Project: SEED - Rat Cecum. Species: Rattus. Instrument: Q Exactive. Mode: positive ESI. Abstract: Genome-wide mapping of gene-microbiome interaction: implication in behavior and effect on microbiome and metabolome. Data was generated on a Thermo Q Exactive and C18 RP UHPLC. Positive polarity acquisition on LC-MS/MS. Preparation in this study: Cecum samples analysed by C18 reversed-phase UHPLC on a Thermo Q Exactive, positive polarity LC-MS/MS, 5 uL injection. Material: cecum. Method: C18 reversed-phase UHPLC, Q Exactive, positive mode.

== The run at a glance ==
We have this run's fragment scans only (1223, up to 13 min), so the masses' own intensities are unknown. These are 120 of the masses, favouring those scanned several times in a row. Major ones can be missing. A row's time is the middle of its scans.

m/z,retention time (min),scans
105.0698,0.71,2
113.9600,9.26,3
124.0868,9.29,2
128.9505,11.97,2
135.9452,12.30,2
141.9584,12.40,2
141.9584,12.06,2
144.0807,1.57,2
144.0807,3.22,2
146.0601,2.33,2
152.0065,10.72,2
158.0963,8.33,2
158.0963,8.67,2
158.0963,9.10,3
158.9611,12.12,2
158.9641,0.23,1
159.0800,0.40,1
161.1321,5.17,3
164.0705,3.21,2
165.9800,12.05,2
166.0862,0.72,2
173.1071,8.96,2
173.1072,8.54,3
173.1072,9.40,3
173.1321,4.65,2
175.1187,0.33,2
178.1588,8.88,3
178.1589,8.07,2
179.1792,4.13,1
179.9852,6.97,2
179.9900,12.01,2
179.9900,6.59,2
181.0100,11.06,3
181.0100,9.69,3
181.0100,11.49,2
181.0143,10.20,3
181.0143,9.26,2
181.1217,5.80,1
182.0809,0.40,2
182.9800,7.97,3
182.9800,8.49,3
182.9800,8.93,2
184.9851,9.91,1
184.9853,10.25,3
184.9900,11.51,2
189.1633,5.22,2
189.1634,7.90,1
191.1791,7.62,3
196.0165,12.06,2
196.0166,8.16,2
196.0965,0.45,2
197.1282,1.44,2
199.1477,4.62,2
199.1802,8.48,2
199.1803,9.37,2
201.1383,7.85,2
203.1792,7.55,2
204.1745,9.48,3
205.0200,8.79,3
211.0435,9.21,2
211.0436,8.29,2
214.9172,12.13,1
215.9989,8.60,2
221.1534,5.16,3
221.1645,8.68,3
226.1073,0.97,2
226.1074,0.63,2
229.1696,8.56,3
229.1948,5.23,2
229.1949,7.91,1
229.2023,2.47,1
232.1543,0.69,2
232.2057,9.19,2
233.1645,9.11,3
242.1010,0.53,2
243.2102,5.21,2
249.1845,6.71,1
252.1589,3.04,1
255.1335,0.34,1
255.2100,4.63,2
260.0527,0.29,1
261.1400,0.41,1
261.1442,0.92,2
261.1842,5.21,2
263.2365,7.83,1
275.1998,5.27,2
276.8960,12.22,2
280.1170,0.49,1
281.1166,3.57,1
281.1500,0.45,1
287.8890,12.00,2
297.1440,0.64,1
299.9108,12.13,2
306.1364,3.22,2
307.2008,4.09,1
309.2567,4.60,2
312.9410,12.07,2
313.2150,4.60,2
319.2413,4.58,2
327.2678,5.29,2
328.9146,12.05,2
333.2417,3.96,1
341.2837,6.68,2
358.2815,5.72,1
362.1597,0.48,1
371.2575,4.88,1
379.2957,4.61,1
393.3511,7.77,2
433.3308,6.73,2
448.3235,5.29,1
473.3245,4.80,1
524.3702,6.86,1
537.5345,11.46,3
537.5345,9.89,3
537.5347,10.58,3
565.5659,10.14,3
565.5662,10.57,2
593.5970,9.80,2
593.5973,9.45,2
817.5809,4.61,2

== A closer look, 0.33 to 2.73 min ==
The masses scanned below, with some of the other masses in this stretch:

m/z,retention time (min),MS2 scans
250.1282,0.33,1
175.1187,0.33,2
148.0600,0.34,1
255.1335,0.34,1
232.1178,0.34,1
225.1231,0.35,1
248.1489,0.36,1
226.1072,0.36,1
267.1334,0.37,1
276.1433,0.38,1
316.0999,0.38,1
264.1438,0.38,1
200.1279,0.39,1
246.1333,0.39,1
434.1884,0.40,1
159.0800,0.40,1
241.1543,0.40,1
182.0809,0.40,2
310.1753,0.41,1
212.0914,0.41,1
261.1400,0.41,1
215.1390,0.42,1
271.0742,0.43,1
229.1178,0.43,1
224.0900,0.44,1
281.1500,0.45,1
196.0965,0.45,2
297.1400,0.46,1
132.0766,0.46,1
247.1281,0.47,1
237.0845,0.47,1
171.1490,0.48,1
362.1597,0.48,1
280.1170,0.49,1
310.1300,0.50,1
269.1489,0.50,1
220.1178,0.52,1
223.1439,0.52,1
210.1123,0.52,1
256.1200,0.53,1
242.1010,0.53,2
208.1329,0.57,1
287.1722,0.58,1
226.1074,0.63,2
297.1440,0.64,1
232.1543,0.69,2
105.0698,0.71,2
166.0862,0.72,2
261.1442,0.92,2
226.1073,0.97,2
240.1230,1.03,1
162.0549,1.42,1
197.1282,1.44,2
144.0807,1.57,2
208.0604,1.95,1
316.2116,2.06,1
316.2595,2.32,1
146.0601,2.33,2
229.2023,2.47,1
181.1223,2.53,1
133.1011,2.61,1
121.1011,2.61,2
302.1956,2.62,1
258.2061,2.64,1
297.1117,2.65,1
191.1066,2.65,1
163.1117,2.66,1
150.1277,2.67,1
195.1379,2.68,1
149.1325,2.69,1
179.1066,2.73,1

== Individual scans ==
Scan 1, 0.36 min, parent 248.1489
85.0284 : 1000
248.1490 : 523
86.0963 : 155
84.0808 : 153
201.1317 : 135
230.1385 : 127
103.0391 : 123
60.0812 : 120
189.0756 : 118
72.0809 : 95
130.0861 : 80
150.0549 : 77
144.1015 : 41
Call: Fragments are those of a acylcarnitine. Mass fits CAR 4:0;O, C11H21NO5, as [M+H]+.
Annotated peaks:
60.0812 C3H10N+
72.0809 C4H10N+
84.0808 C5H10N+
85.0284 C4H5O2+
86.0963 C5H12N+
103.0391 C4H7O3+
130.0861 C6H12NO2+
144.1015 C7H14NO2+
150.0549 C8H8NO2+
189.0756 C8H13O5+ (C3H9N lost)
230.1385 C11H20NO4+ (H2O lost)
248.1490 precursor

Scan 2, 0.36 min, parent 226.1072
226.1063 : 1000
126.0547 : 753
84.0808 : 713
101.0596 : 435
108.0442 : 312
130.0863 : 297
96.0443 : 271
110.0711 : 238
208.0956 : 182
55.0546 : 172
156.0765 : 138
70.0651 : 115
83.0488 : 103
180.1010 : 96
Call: Ion formula probably C11H16NO4+. Confidence 0.89.
Annotated peaks:
55.0546 C4H7+
70.0651 C4H8N+
83.0488 C5H7O+
84.0808 C5H10N+
96.0443 C5H6NO+
101.0596 C5H9O2+
108.0442 C6H6NO+
126.0547 C6H8NO2+
130.0863 C6H12NO2+ (C5H4O2 lost)
180.1010 C10H14NO2+ (CH2O2 lost)
208.0956 C11H14NO3+ (H2O lost)
226.1063 precursor

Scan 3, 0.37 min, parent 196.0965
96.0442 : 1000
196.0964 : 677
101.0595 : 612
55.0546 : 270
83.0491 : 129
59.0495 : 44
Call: Composition C10H14NO3+; not identified further. Confidence 0.99.
Annotated peaks:
55.0546 C4H7+
59.0495 C3H7O+
83.0491 C5H7O+
96.0442 C5H6NO+
101.0595 C5H9O2+ (C5H5NO lost)
196.0964 precursor

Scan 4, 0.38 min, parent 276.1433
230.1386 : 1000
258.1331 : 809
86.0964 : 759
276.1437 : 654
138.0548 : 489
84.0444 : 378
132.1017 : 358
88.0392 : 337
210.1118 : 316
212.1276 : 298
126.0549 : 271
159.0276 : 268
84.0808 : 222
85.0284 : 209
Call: Composition C12H22NO6+; not identified further. Confidence 1.00. Class: Carboxylic acids and derivatives.
Annotated peaks:
84.0444 C4H6NO+
84.0808 C5H10N+
85.0284 C4H5O2+
86.0964 C5H12N+
88.0392 C3H6NO2+
126.0549 C6H8NO2+
132.1017 C6H14NO2+
138.0548 C7H8NO2+
210.1118 C11H16NO3+
212.1276 C11H18NO3+ (CH2O2 + H2O lost)
230.1386 C11H20NO4+ (CH2O2 lost)
258.1331 C12H20NO5+ (H2O lost)
276.1437 precursor
Structure candidates for C12H23NO7 [M+H-H2O]+, most likely first:
CC(C)CC(NC(C=O)C(O)C(O)C(O)CO)C(=O)O, p=0.24
CC(C)CC(NCC(=O)C(O)C(O)C(O)CO)C(=O)O, p=0.06
other, p=0.70

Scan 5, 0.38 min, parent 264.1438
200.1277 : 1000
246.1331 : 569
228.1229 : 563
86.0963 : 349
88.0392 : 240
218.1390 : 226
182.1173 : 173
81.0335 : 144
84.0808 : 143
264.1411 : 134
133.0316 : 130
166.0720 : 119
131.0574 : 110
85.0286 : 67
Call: Ion C11H22NO6+, likely [M+H]+ of C11H21NO6; structure open. Confidence 0.96. Class: Carboxylic acids and derivatives.
Annotated peaks:
81.0335 C5H5O+
84.0808 C5H10N+
85.0286 C4H5O2+
86.0963 C5H12N+
88.0392 C3H6NO2+
182.1173 C10H16NO2+
200.1277 C10H18NO3+ (CH2O2 + H2O lost)
218.1390 C10H20NO4+ (CH2O2 lost)
228.1229 C11H18NO4+ (2 H2O lost)
246.1331 C11H20NO5+ (H2O lost)
264.1411 precursor
Structure candidates for C11H21NO6 [M+H]+, most likely first:
CC(C)CC(NCC(=O)C(O)C(O)CO)C(=O)O, p=0.19
CC(C)CC(NCC1(O)OCC(O)C1O)C(=O)O (in silico), p=0.06
other, p=0.75

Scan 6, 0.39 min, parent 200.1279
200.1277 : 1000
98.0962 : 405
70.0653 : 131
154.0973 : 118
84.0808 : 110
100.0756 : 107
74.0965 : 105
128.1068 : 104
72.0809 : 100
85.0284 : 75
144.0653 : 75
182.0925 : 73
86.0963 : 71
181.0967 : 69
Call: Composition C10H18NO3+; not identified further. Confidence 0.99.
Annotated peaks:
70.0653 C4H8N+
72.0809 C4H10N+
74.0965 C4H12N+
84.0808 C5H10N+
85.0284 C4H5O2+
86.0963 C5H12N+
98.0962 C6H12N+
100.0756 C5H10NO+
128.1068 C7H14NO+ (C3H4O2 lost)
144.0653 C6H10NO3+ (C4H8 lost)
200.1277 precursor

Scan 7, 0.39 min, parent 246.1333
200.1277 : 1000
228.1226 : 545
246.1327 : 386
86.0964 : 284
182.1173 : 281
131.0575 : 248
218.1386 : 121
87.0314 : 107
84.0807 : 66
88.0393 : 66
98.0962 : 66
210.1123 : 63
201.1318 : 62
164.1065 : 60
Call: Comes out with scan 5, and the two masses fit one molecule, C11H21NO6, as [M+H]+ there and [M+H-H2O]+ here. The ion is then C11H20NO5+.
Annotated peaks:
84.0807 C5H10N+
86.0964 C5H12N+
88.0393 C3H6NO2+
98.0962 C6H12N+
164.1065 C10H14NO+
182.1173 C10H16NO2+ (CH2O2 + H2O lost)
200.1277 C10H18NO3+ (CH2O2 lost)
210.1123 C11H16NO3+ (2 H2O lost)
218.1386 C10H20NO4+ (CO lost)
228.1226 C11H18NO4+ (H2O lost)
246.1327 precursor

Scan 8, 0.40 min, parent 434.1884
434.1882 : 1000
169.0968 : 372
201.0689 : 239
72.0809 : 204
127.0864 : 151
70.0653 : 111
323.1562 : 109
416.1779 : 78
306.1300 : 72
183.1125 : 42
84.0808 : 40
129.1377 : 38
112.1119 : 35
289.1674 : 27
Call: Ion formula probably C17H32N5O4S2+. Confidence 0.64.
Annotated peaks:
70.0653 C4H8N+
72.0809 C4H10N+
84.0808 C5H10N+
112.1119 C7H14N+
127.0864 C6H11N2O+
129.1377 C7H17N2+
169.0968 C8H13N2O2+
183.1125 C9H15N2O2+
306.1300 C12H24N3O2S2+
323.1562 C12H27N4O2S2+
416.1779 C17H30N5O3S2+ (H2O lost)
434.1882 precursor

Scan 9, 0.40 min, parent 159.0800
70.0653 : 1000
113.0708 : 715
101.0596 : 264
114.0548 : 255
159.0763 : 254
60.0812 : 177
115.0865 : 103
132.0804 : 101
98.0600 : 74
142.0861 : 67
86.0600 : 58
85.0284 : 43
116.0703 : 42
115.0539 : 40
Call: Formula: undetermined. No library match.

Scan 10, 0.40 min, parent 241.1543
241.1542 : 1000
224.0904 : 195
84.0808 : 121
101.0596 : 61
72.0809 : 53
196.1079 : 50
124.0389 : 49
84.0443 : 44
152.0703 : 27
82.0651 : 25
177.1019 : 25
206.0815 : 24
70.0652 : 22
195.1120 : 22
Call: Ion formula probably C12H21N2O3+. This scan alone may not settle the call. Confidence 0.77.
Annotated peaks:
70.0652 C4H8N+
72.0809 C4H10N+
82.0651 C5H8N+
84.0443 C4H6NO+
84.0808 C5H10N+
101.0596 C5H9O2+
124.0389 C6H6NO2+
152.0703 C8H10NO2+ (C4H11NO lost)
177.1019 C10H13N2O+
195.1120 C10H15N2O2+ (C2H6O lost)
241.1542 precursor

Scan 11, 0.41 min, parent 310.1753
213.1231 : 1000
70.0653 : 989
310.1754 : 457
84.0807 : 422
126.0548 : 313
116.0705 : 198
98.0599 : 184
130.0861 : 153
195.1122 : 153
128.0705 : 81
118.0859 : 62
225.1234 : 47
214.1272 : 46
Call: Likely Pro-Pro-Pro, O=C(O)C1CCCN1C(=O)C1CCCN1C(=O)C1CCCN1 or a close isomer (C15H23N3O4, [M+H]+). Confidence 0.77. Class: Polypeptides.
Annotated peaks:
70.0653 C4H8N+
84.0807 C5H10N+
98.0599 C5H8NO+
116.0705 C5H10NO2+
118.0859 C5H12NO2+
126.0548 C6H8NO2+
128.0705 C6H10NO2+
130.0861 C6H12NO2+
195.1122 C10H15N2O2+
213.1231 C10H17N2O3+ (C5H7NO lost)
225.1234 C11H17N2O3+ (C4H7NO lost)
310.1754 precursor

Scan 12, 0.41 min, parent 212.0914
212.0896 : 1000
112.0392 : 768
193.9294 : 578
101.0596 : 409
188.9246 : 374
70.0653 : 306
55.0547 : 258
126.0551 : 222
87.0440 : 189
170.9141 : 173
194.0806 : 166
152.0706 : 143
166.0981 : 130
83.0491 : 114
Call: Mass differences fit H2O to 194.0806, C2H4O2 to 152.0706, C5H7NO3 to 83.0491. Low-mass fragments fit 152.0706 C8H10NO2+, 126.0551 C6H8NO2+, 112.0392 C5H6NO2+, 101.0596 C5H9O2+, 87.0440 C4H7O2+, 83.0491 C5H7O+, 70.0653 C4H8N+, 55.0547 C4H7+. Formula: undetermined. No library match.

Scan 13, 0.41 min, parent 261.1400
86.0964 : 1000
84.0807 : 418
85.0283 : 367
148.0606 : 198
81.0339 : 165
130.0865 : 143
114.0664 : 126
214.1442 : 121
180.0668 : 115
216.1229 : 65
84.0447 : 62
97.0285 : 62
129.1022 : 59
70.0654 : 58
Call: Low-mass fragments fit 130.0865 C6H12NO2+, 114.0664 C4H8N3O+, 84.0807 C5H10N+, 84.0447 C4H6NO+, 70.0654 C4H8N+. Formula: undetermined. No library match.

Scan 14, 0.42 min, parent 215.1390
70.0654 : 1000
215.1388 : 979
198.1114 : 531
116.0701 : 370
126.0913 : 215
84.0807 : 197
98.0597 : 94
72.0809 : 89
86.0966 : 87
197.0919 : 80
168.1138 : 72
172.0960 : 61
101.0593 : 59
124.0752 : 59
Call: Ion C10H19N2O3+, likely [M+H]+ of C10H18N2O3; structure open. Confidence 0.96.
Annotated peaks:
70.0654 C4H8N+
72.0809 C4H10N+
84.0807 C5H10N+
86.0966 C5H12N+
98.0597 C5H8NO+
101.0593 C5H9O2+
116.0701 C5H10NO2+ (C5H9NO lost)
124.0752 C7H10NO+ (C3H9NO2 lost)
126.0913 C7H12NO+ (C3H7NO2 lost)
172.0960 C8H14NO3+ (C2H5N lost)
198.1114 C10H16NO3+ (NH3 lost)
215.1388 precursor
Structure candidates for C10H18N2O3 [M+H]+, most likely first:
1-(4-amino-2-methylbutanoyl)pyrrolidine-2-carboxylic acid, CC(CCN)C(=O)N1CCCC1C(=O)O, p=0.07
1-(5-aminopentanoyl)pyrrolidine-2-carboxylic acid, NCCCCC(=O)N1CCCC1C(=O)O (in silico), p=0.06
other, p=0.87

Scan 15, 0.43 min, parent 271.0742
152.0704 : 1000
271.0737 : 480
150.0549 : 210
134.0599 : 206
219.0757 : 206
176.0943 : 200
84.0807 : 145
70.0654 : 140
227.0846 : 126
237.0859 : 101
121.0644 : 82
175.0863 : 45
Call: [M+H]+ of C11H14N2O4S; best candidate, uncertain: Cc1ncc(CO)c(C2NC(C(=O)O)CS2)c1O. Confidence 0.53.
Annotated peaks:
70.0654 C4H8N+
84.0807 C5H10N+
121.0644 C8H9O+
134.0599 C8H8NO+
150.0549 C8H8NO2+
152.0704 C8H10NO2+
175.0863 C10H11N2O+ (CH4O3S lost)
176.0943 C10H12N2O+•
219.0757 C11H11N2O3+
227.0846 C10H15N2O2S+ (CO2 lost)
237.0859 C11H13N2O4+ (H2S lost)
271.0737 precursor
Structure candidates for C11H14N2O4S [M+H]+, most likely first:
Cc1ncc(CO)c(C2NC(C(=O)O)CS2)c1O, p=0.53
Cc1ncc(CO)c(C=NC(CS)C(=O)O)c1O (in silico), p=0.07
other, p=0.40

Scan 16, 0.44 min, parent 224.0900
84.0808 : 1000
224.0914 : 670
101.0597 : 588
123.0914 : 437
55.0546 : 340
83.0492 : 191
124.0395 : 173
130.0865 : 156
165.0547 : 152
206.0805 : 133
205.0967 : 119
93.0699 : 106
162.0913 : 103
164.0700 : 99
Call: Mass differences fit H2O to 206.0805. Low-mass fragments fit 130.0865 C6H12NO2+, 124.0395 C6H6NO2+, 101.0597 C5H9O2+, 93.0699 C7H9+, 84.0808 C5H10N+, 83.0492 C5H7O+, 55.0546 C4H7+. Formula: undetermined. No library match.

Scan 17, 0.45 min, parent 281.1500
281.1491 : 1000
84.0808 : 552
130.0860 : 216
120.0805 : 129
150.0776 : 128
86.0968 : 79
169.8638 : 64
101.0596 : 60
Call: Low-mass fragments fit 150.0776 C6H8N5+, 130.0860 C6H12NO2+, 120.0805 C8H10N+, 101.0596 C5H9O2+, 86.0968 C5H12N+, 84.0808 C5H10N+. Ranked ion formulas (unconfirmed): C14H21N2O4+, score 0.15. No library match.

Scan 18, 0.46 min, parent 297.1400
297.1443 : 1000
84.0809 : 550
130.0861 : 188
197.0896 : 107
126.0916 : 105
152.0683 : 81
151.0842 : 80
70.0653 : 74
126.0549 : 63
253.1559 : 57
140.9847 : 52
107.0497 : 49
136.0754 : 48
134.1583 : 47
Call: Low-mass fragments fit 130.0861 C6H12NO2+, 126.0916 C7H12NO+, 126.0549 C6H8NO2+, 84.0809 C5H10N+, 70.0653 C4H8N+. Formula: undetermined. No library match.

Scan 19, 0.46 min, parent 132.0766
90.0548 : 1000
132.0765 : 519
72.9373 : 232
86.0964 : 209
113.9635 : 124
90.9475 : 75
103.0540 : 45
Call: Likely Creatine, CN(CC(=O)O)C(=N)N (C4H9N3O2, [M+H]+). Confidence 0.87. Class: Carboxylic acids and derivatives.
Annotated peaks:
90.0548 C3H8NO2+ (CH2N2 lost)
132.0765 precursor
Structure candidates for C4H9N3O2 [M+H]+, most likely first:
Creatine, CN(CC(=O)O)C(=N)N, p=0.87
other, p=0.13

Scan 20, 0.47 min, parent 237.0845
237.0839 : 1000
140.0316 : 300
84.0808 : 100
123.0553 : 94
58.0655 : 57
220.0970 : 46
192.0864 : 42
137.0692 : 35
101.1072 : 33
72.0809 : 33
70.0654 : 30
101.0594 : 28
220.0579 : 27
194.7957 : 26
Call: Ion formula probably C9H14N2NaO4+. Confidence 0.70.
Annotated peaks:
58.0655 C3H8N+
70.0654 C4H8N+
72.0809 C4H10N+
84.0808 C5H10N+
101.0594 C5H9O2+
101.1072 C5H13N2+
123.0553 C6H7N2O+
137.0692 C5H10N2NaO+
140.0316 C4H7NNaO3+ (C5H7NO lost)
220.0579 C9H11NNaO4+ (NH3 lost)
237.0839 precursor

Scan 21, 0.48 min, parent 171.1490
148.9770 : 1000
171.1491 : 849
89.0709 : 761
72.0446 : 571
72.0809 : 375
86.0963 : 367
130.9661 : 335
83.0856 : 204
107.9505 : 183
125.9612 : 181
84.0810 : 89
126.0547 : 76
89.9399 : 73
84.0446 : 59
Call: Ion formula probably C9H19N2O+. Confidence 0.86.
Annotated peaks:
72.0446 C3H6NO+ (C6H13N lost)
72.0809 C4H10N+ (C5H9NO lost)
83.0856 C6H11+ (C3H8N2O lost)
84.0446 C4H6NO+ (C5H13N lost)
84.0810 C5H10N+ (C4H9NO lost)
86.0963 C5H12N+ (C4H7NO lost)
89.0709 C3H9N2O+ (C6H10 lost)
171.1491 precursor

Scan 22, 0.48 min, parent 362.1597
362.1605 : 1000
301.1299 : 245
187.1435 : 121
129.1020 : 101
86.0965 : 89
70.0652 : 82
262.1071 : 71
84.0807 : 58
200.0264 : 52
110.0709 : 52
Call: Low-mass fragments fit 129.1020 C6H13N2O+, 110.0709 C5H8N3+, 86.0965 C5H12N+, 84.0807 C5H10N+, 70.0652 C4H8N+. Formula: undetermined. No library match.

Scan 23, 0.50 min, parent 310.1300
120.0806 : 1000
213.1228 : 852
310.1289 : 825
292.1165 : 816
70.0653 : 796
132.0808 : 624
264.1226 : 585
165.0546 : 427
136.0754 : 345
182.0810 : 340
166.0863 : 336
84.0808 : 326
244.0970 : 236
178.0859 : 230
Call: Ion formula probably C15H20NO6+. Confidence 0.80.
Annotated peaks:
70.0653 C4H8N+
84.0808 C5H10N+
120.0806 C8H10N+
132.0808 C9H10N+
136.0754 C8H10NO+
165.0546 C9H9O3+
166.0863 C9H12NO2+
178.0859 C10H12NO2+
182.0810 C9H12NO3+
244.0970 C14H14NO3+
264.1226 C14H18NO4+ (CH2O2 lost)
292.1165 C15H18NO5+ (H2O lost)
310.1289 precursor

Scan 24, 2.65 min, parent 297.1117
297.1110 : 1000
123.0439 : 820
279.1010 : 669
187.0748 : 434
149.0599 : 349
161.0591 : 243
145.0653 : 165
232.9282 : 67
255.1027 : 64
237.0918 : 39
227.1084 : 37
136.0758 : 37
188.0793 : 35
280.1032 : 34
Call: Ion C18H17O4+, likely [M+H]+ of C18H16O4; structure open. Confidence 0.90.
Annotated peaks:
123.0439 C7H7O2+
145.0653 C10H9O+
149.0599 C9H9O2+
161.0591 C10H9O2+
187.0748 C12H11O2+
279.1010 C18H15O3+ (H2O lost)
297.1110 precursor
Structure candidates, most likely first:
Oc1cc(O)cc(C=CC=CC=Cc2cc(O)cc(O)c2)c1 as [M+H]+, p=0.30
4'-Hydroxyenterolactone, O=C1OCC(Cc2ccc(O)c(O)c2)C1Cc1cccc(O)c1 as [M+H-H2O]+, p=0.04
other, p=0.66

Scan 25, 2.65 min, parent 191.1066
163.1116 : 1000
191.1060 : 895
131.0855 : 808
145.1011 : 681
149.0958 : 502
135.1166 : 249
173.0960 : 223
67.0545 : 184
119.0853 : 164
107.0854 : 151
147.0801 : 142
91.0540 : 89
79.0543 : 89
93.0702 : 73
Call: Composition C12H15O2+; not identified further. Confidence 1.00.
Annotated peaks:
67.0545 C5H7+
79.0543 C6H7+
91.0540 C7H7+
93.0702 C7H9+ (C5H6O2 lost)
107.0854 C8H11+ (C4H4O2 lost)
119.0853 C9H11+ (C3H4O2 lost)
131.0855 C10H11+ (C2H4O2 lost)
135.1166 C10H15+ (C2O2 lost)
145.1011 C11H13+ (CH2O2 lost)
147.0801 C10H11O+ (C2H4O lost)
149.0958 C10H13O+ (C2H2O lost)
163.1116 C11H15O+ (CO lost)
173.0960 C12H13O+ (H2O lost)
191.1060 precursor

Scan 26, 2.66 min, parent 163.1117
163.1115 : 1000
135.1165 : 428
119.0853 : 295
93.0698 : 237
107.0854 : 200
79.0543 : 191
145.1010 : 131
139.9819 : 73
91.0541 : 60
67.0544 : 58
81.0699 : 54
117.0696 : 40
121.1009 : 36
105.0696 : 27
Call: Composition C11H15O+; not identified further. Confidence 1.00.
Annotated peaks:
67.0544 C5H7+ (C6H8O lost)
79.0543 C6H7+ (C5H8O lost)
81.0699 C6H9+ (C5H6O lost)
91.0541 C7H7+ (C4H8O lost)
93.0698 C7H9+ (C4H6O lost)
105.0696 C8H9+ (C3H6O lost)
107.0854 C8H11+ (C3H4O lost)
117.0696 C9H9+ (C2H6O lost)
119.0853 C9H11+ (C2H4O lost)
121.1009 C9H13+ (C2H2O lost)
135.1165 C10H15+ (CO lost)
145.1010 C11H13+ (H2O lost)
163.1115 precursor

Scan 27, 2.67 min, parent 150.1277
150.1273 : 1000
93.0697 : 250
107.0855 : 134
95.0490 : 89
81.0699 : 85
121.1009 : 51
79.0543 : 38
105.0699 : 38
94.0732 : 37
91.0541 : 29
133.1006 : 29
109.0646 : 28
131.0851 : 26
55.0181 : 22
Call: Composition C10H16N+; not identified further. Confidence 0.99.
Annotated peaks:
79.0543 C6H7+ (C4H9N lost)
81.0699 C6H9+ (C4H7N lost)
91.0541 C7H7+ (C3H9N lost)
93.0697 C7H9+ (C3H7N lost)
105.0699 C8H9+ (C2H7N lost)
107.0855 C8H11+ (C2H5N lost)
121.1009 C9H13+ (CH3N lost)
133.1006 C10H13+ (NH3 lost)
150.1273 precursor

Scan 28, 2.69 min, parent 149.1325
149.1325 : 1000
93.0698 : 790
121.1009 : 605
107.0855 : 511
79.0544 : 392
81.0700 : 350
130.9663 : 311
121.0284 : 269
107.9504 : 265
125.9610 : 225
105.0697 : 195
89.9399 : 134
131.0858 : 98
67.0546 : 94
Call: Composition C11H17+; not identified further. Confidence 1.00.
Annotated peaks:
67.0546 C5H7+ (C6H10 lost)
79.0544 C6H7+ (C5H10 lost)
81.0700 C6H9+ (C5H8 lost)
93.0698 C7H9+ (C4H8 lost)
105.0697 C8H9+ (C3H8 lost)
107.0855 C8H11+ (C3H6 lost)
121.1009 C9H13+ (C2H4 lost)
149.1325 precursor

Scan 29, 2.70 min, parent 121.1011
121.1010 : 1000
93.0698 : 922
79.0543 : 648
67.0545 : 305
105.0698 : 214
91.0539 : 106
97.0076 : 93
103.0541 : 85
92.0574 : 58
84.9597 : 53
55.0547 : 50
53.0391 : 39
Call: Composition C9H13+; not identified further. Confidence 1.00.
Annotated peaks:
53.0391 C4H5+ (C5H8 lost)
55.0547 C4H7+ (C5H6 lost)
67.0545 C5H7+ (C4H6 lost)
79.0543 C6H7+ (C3H6 lost)
91.0539 C7H7+ (C2H6 lost)
93.0698 C7H9+ (C2H4 lost)
105.0698 C8H9+ (CH4 lost)
121.1010 precursor

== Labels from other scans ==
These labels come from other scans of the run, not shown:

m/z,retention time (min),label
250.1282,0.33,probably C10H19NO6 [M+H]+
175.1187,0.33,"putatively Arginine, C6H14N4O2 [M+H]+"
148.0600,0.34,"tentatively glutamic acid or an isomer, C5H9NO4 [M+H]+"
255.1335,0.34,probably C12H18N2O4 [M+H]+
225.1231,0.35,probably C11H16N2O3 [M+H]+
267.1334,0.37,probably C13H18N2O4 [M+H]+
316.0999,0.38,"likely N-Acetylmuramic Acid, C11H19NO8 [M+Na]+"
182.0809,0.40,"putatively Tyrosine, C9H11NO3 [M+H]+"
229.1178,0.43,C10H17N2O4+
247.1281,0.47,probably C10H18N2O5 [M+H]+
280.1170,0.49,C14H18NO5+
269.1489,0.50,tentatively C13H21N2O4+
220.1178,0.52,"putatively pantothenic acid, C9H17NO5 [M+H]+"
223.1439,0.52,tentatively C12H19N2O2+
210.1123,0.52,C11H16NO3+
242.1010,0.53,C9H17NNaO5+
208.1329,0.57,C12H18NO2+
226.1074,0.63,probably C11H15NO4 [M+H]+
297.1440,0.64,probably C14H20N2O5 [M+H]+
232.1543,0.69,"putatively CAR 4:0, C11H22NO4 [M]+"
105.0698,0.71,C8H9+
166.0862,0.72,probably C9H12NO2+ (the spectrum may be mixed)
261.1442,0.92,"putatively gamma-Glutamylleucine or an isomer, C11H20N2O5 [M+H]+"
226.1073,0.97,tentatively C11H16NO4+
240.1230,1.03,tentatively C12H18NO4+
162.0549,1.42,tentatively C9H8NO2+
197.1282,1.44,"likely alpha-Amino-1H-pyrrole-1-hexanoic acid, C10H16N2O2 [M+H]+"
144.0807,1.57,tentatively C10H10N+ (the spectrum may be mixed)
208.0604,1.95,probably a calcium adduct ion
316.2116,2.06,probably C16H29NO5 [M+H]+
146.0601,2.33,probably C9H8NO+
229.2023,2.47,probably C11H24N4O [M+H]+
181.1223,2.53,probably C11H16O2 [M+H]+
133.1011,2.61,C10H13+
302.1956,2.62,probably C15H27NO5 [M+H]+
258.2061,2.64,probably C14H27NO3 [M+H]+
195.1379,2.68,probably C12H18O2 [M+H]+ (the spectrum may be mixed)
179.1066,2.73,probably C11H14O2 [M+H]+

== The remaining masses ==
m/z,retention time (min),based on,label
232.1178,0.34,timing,probably [M+H-H2O]+ of the molecule that gives 250.1282 (C10H19NO6)
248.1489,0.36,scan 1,"CAR 4:0;O, C11H21NO5 [M+H]+"
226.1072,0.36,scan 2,tentatively C11H16NO4+
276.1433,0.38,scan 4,C12H22NO6+
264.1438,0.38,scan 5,probably C11H21NO6 [M+H]+
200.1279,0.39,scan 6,C10H18NO3+
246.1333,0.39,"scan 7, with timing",probably [M+H-H2O]+ of the molecule that gives 264.1438 (C11H21NO6)
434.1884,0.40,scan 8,tentatively C17H32N5O4S2+
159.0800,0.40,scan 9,unassigned
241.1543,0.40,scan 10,tentatively C12H21N2O3+
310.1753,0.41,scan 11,"likely Pro-Pro-Pro or an isomer, C15H23N3O4 [M+H]+"
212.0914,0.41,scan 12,unassigned
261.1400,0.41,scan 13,unassigned
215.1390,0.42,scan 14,probably C10H18N2O3 [M+H]+
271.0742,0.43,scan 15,"tentatively Cc1ncc(CO)c(C2NC(C(=O)O)CS2)c1O, C11H14N2O4S [M+H]+"
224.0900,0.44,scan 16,unassigned
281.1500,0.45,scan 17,unassigned
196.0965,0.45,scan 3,C10H14NO3+
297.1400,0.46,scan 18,unassigned
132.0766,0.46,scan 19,"likely Creatine, C4H9N3O2 [M+H]+"
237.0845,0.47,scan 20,tentatively C9H14N2NaO4+
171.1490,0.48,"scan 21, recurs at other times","tentatively C9H19N2O+ (perhaps background, or a peak's tail)"
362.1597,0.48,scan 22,unassigned
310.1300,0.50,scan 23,tentatively C15H20NO6+
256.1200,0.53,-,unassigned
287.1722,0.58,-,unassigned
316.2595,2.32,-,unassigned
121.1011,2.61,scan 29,C9H13+
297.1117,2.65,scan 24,probably C18H16O4 [M+H]+
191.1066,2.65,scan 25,C12H15O2+
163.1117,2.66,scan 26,C11H15O+
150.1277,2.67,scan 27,C10H16N+
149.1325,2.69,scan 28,C11H17+

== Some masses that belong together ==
- At 0.33 min, 2 masses probably come from one molecule, C10H19NO6: 250.1282 [M+H]+ and 232.1178 [M+H-H2O]+.
- At 0.38 min, 2 masses probably come from one molecule, C11H21NO6: 264.1438 [M+H]+ and 246.1333 [M+H-H2O]+.